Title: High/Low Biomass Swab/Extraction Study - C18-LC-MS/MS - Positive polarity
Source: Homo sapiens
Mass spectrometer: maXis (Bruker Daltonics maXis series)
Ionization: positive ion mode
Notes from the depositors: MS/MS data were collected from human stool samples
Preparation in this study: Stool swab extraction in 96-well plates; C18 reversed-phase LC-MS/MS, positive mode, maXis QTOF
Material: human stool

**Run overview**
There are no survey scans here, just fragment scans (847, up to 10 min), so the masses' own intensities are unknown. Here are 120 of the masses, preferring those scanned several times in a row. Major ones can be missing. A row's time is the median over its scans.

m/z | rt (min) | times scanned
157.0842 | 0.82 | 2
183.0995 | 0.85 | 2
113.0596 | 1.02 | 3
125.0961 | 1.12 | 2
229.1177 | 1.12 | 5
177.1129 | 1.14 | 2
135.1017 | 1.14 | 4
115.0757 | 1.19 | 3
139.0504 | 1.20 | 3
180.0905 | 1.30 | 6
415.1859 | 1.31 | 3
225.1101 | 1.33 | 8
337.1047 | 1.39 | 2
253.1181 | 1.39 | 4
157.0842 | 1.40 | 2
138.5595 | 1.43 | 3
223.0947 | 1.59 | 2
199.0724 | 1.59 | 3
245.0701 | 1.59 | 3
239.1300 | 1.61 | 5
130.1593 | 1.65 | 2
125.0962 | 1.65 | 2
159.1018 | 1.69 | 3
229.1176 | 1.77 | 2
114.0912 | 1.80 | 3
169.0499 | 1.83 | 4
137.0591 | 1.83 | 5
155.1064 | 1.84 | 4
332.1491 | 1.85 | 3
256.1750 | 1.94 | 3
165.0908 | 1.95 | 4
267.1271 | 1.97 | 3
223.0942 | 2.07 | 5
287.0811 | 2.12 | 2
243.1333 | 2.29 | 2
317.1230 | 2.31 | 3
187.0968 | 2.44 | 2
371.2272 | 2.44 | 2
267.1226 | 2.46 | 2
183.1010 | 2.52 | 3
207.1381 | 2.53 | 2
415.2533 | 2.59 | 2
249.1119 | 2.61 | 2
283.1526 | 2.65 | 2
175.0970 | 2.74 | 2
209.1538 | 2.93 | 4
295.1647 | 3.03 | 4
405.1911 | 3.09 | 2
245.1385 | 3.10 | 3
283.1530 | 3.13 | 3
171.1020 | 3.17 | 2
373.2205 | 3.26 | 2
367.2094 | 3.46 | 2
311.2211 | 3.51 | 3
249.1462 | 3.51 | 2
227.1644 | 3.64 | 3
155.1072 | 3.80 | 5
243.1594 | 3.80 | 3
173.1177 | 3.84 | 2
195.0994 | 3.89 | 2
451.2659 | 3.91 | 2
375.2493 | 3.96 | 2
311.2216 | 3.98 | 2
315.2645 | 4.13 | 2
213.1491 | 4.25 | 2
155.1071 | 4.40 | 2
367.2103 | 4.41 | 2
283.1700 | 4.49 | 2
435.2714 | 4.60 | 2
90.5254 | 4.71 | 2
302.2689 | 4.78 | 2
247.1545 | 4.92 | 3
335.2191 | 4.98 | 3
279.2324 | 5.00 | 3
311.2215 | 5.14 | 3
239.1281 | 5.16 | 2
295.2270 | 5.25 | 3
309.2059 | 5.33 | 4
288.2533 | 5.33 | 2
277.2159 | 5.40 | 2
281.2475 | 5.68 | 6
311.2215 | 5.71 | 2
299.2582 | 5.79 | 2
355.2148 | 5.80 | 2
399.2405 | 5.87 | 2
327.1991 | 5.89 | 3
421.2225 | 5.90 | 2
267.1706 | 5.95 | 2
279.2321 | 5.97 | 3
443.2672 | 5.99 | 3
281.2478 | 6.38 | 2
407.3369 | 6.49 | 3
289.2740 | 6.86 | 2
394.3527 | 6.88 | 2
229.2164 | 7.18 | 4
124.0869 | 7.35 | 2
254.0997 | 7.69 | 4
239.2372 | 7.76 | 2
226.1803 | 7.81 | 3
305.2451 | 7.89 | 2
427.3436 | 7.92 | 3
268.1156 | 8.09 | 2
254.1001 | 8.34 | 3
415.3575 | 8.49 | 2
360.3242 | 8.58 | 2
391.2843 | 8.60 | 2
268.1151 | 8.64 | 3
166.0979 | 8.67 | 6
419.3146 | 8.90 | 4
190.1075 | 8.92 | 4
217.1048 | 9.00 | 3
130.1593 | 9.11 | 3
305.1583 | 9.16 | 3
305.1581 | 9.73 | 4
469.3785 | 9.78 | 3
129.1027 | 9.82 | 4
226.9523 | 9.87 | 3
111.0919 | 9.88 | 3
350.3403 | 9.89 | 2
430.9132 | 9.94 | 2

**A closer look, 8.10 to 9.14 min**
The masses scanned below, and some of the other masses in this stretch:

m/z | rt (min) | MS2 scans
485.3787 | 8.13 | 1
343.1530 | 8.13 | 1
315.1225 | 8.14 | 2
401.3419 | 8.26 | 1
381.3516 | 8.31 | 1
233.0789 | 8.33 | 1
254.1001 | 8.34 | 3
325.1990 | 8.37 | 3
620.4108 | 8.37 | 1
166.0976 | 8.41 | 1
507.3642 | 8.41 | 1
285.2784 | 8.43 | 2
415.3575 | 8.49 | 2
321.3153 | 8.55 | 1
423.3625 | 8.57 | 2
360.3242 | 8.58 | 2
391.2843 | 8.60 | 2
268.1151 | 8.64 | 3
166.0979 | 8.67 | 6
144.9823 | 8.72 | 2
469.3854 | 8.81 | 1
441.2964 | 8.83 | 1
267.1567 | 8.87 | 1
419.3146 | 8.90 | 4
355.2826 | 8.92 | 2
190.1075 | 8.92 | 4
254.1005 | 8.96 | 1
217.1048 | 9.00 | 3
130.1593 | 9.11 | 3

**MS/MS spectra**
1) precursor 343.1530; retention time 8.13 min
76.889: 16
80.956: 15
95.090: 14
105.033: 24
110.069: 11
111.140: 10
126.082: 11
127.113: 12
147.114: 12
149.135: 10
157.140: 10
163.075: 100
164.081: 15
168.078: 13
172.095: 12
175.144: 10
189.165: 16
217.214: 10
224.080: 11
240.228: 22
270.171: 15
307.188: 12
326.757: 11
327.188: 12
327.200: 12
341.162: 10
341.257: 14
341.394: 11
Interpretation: Ion formula C20H23O5+; adduct and structure open. A better scan would help confirm this. Some main peaks are unassigned, so the spectrum may be mixed.

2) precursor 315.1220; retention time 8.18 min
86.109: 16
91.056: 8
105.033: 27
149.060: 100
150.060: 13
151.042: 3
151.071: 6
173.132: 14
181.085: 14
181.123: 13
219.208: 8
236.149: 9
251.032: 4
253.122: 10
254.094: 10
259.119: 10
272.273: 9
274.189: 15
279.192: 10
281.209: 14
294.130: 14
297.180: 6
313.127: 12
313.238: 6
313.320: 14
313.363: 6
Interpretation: Tentatively Diethylene glycol dibenzoate, O=C(OCCOCCOC(=O)c1ccccc1)c1ccccc1 (C18H18O5, [M+H]+). Confidence 0.54.
Possible structures for C18H18O5 [M+H]+ (probability): Diethylene glycol dibenzoate, O=C(OCCOCCOC(=O)c1ccccc1)c1ccccc1 (0.54); other (0.46)
Peaks: 105.033: C7H5O+; 149.060: C9H9O2+; 181.085: C10H13O3+; 253.122: C17H17O2+ (loss of CH2O3)

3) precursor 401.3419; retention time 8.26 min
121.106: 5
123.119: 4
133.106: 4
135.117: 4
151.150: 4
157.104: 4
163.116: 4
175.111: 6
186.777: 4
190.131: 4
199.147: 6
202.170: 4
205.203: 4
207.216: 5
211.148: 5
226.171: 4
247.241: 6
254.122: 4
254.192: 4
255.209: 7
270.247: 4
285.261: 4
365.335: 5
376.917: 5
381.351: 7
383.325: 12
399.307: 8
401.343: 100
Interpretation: Best ion formula, uncertain: C27H45O2+.

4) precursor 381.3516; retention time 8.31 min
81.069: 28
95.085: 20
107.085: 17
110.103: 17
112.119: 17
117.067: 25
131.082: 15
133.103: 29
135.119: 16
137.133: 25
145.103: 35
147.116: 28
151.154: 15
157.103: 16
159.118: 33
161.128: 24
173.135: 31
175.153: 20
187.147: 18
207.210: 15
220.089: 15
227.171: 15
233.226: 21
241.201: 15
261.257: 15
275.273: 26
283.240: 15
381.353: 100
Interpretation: Best ion formula, uncertain: C28H45+.

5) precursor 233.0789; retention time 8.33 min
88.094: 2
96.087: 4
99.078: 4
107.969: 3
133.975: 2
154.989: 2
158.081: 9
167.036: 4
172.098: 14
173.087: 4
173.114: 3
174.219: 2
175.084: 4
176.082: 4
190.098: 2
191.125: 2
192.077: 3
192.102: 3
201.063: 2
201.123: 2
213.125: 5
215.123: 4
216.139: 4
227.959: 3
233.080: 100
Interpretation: Best ion formula, uncertain: C11H14NaO4+.

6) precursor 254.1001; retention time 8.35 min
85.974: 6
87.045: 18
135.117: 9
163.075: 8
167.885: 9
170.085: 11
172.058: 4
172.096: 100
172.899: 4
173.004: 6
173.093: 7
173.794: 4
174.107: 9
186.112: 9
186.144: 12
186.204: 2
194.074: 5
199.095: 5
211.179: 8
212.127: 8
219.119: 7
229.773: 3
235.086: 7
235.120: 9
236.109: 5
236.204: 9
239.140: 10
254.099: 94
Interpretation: Best ion formula, uncertain: C10H17NNaO5+. Confidence 0.57. Likely class: Carboxylic acids and derivatives.
Possible structures for C10H17NO5 [M+Na]+ (probability): 2-[acetyl(2-acetyloxyethyl)amino]ethyl acetate, CC(=O)OCCN(CCOC(C)=O)C(C)=O (0.38); other (0.62)
Peaks: 87.045: C4H7O2+; 172.058: C5H11NNaO4+ (loss of C5H6O); 172.096: C8H14NO3+ (loss of C2H3NaO2); 254.099: C10H17NNaO5+ precursor

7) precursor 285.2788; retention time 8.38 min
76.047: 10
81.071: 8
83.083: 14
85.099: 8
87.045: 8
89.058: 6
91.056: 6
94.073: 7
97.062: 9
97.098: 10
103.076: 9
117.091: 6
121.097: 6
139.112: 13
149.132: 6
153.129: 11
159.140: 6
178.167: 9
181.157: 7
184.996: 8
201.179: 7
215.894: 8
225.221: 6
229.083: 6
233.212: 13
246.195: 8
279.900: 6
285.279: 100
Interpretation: Best ion formula, uncertain: C18H37O2+.

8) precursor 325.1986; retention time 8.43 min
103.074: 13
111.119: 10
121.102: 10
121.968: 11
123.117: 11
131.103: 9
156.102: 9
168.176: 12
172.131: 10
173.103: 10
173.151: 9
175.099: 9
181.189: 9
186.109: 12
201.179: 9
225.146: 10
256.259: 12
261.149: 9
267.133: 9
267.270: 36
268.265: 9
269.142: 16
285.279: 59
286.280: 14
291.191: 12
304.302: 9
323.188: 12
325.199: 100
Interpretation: Small ions: 168.176 C11H22N+, 123.117 C9H15+, 121.102 C9H13+. Formula: undetermined. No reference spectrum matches.

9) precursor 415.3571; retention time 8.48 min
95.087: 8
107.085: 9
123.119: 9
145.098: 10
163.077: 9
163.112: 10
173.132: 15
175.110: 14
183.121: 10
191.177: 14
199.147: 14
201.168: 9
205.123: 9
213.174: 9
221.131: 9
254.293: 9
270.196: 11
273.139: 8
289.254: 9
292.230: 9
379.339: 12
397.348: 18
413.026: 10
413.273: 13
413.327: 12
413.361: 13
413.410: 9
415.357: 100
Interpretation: Best ion formula, uncertain: C28H47O2+.

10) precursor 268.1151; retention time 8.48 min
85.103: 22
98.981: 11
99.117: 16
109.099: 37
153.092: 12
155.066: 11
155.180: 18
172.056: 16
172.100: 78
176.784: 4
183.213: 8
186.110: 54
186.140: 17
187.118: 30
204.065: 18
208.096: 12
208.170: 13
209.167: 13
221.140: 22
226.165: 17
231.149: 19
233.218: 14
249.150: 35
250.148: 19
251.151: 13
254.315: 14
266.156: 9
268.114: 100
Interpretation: Small ions: 99.117 C7H15+, 85.103 C6H13+. Formula: undetermined. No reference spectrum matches.

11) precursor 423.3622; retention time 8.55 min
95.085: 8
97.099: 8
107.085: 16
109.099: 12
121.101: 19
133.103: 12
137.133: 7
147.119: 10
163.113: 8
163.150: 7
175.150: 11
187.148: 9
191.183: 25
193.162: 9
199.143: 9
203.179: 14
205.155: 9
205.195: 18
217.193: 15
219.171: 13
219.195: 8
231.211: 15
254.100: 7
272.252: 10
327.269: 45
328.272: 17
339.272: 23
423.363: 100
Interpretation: Ion C30H47O+, likely [M+H]+ of C30H46O; structure open.

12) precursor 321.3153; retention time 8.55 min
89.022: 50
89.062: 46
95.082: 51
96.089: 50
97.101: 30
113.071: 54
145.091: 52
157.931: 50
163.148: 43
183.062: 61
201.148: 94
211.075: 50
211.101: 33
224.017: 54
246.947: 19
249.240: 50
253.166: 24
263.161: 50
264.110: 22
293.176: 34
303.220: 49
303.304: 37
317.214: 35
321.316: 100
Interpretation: Best ion formula, uncertain: C22H41O+. Another ion of the same compound would help confirm this. Some main peaks are unassigned, so the spectrum may be mixed.

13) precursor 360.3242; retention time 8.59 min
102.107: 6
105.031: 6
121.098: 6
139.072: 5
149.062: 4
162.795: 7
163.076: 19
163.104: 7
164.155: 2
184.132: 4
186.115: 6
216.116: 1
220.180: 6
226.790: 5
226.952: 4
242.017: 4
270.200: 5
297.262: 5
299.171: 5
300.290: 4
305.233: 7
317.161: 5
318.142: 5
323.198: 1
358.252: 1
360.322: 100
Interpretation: Best ion formula, uncertain: C22H43NNaO+. Another ion of the same compound would help confirm this.

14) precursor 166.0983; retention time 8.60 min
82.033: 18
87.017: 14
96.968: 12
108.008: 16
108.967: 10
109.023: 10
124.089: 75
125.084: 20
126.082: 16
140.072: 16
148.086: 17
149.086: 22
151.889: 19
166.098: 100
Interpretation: Best ion formula, uncertain: C8H12N3O+. A better scan would help confirm this.

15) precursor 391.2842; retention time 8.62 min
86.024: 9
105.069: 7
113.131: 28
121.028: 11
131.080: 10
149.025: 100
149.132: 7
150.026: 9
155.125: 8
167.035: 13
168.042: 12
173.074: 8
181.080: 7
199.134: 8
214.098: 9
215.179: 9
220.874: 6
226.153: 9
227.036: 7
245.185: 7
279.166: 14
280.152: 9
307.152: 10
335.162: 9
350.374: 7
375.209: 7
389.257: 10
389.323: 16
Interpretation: Ion C24H39O4+, likely [M+H]+ of C24H38O4; structure open. Confidence 0.90. Likely class: Benzene and substituted derivatives.
Possible structures for C24H38O4 [M+H]+ (probability): 2-hexadecoxycarbonylbenzoic acid, CCCCCCCCCCCCCCCCOC(=O)c1ccccc1C(=O)O (0.07); Dioctyl Phthalate, CCCCCCCCOC(=O)c1ccccc1C(=O)OCCCCCCCC (0.07); 1-O-heptyl 2-O-nonyl benzene-1,2-dicarboxylate, CCCCCCCCCOC(=O)c1ccccc1C(=O)OCCCCCCC (0.04); Di-n-2-propylpentylphthalate, CCCC(CCC)COC(=O)c1ccccc1C(=O)OCC(CCC)CCC (0.03); other (0.79)
Peaks: 105.069: C8H9+; 113.131: C8H17+; 121.028: C7H5O2+; 149.025: C8H5O3+; 149.132: C11H17+; 167.035: C8H7O4+; 199.134: C11H19O3+; 215.179: C16H23+

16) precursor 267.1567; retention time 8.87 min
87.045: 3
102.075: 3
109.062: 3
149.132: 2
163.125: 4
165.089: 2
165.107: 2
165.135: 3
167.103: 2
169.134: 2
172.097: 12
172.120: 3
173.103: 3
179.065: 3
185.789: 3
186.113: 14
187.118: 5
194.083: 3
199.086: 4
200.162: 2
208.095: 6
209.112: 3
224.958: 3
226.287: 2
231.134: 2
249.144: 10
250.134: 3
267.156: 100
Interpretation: Neutral losses: H2O to 249.144, 2 H2O to 231.134. Small ions: 87.045 C4H7O2+. Formula: undetermined. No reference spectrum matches.

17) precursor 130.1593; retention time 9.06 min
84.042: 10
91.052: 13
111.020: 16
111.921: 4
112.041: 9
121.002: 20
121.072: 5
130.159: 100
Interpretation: Best ion formula, uncertain: C8H20N+.

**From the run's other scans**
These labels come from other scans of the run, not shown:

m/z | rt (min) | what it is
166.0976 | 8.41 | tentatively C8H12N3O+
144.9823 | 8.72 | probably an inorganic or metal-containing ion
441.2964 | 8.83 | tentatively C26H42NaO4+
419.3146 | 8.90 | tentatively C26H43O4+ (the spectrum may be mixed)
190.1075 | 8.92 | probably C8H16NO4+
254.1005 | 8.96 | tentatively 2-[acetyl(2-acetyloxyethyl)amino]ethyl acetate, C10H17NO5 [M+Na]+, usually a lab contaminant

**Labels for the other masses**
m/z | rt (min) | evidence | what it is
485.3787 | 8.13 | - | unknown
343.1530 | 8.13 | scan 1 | probably C20H23O5+ (the spectrum may be mixed)
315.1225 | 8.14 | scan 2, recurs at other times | tentatively Diethylene glycol dibenzoate, C18H18O5 [M+H]+, usually a lab contaminant (perhaps background, or a peak's tail)
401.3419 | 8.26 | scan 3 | tentatively C27H45O2+
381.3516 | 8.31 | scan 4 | tentatively C28H45+
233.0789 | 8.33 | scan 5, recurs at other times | tentatively C11H14NaO4+ (perhaps background, or a peak's tail)
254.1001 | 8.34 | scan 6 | tentatively C10H17NNaO5+
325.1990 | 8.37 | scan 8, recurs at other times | unknown (perhaps background, or a peak's tail)
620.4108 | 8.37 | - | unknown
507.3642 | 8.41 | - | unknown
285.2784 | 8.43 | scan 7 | tentatively C18H37O2+
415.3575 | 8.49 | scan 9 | tentatively C28H47O2+
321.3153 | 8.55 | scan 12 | tentatively C22H41O+ (the spectrum may be mixed)
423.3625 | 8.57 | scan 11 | probably C30H46O [M+H]+
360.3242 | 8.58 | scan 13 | tentatively C22H43NNaO+
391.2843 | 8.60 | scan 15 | probably C24H38O4 [M+H]+
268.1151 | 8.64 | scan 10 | unknown
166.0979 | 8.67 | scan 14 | tentatively C8H12N3O+
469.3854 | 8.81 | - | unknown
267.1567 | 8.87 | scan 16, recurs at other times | unknown (perhaps background, or a peak's tail)
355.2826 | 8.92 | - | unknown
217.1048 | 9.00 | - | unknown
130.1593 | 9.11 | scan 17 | tentatively C8H20N+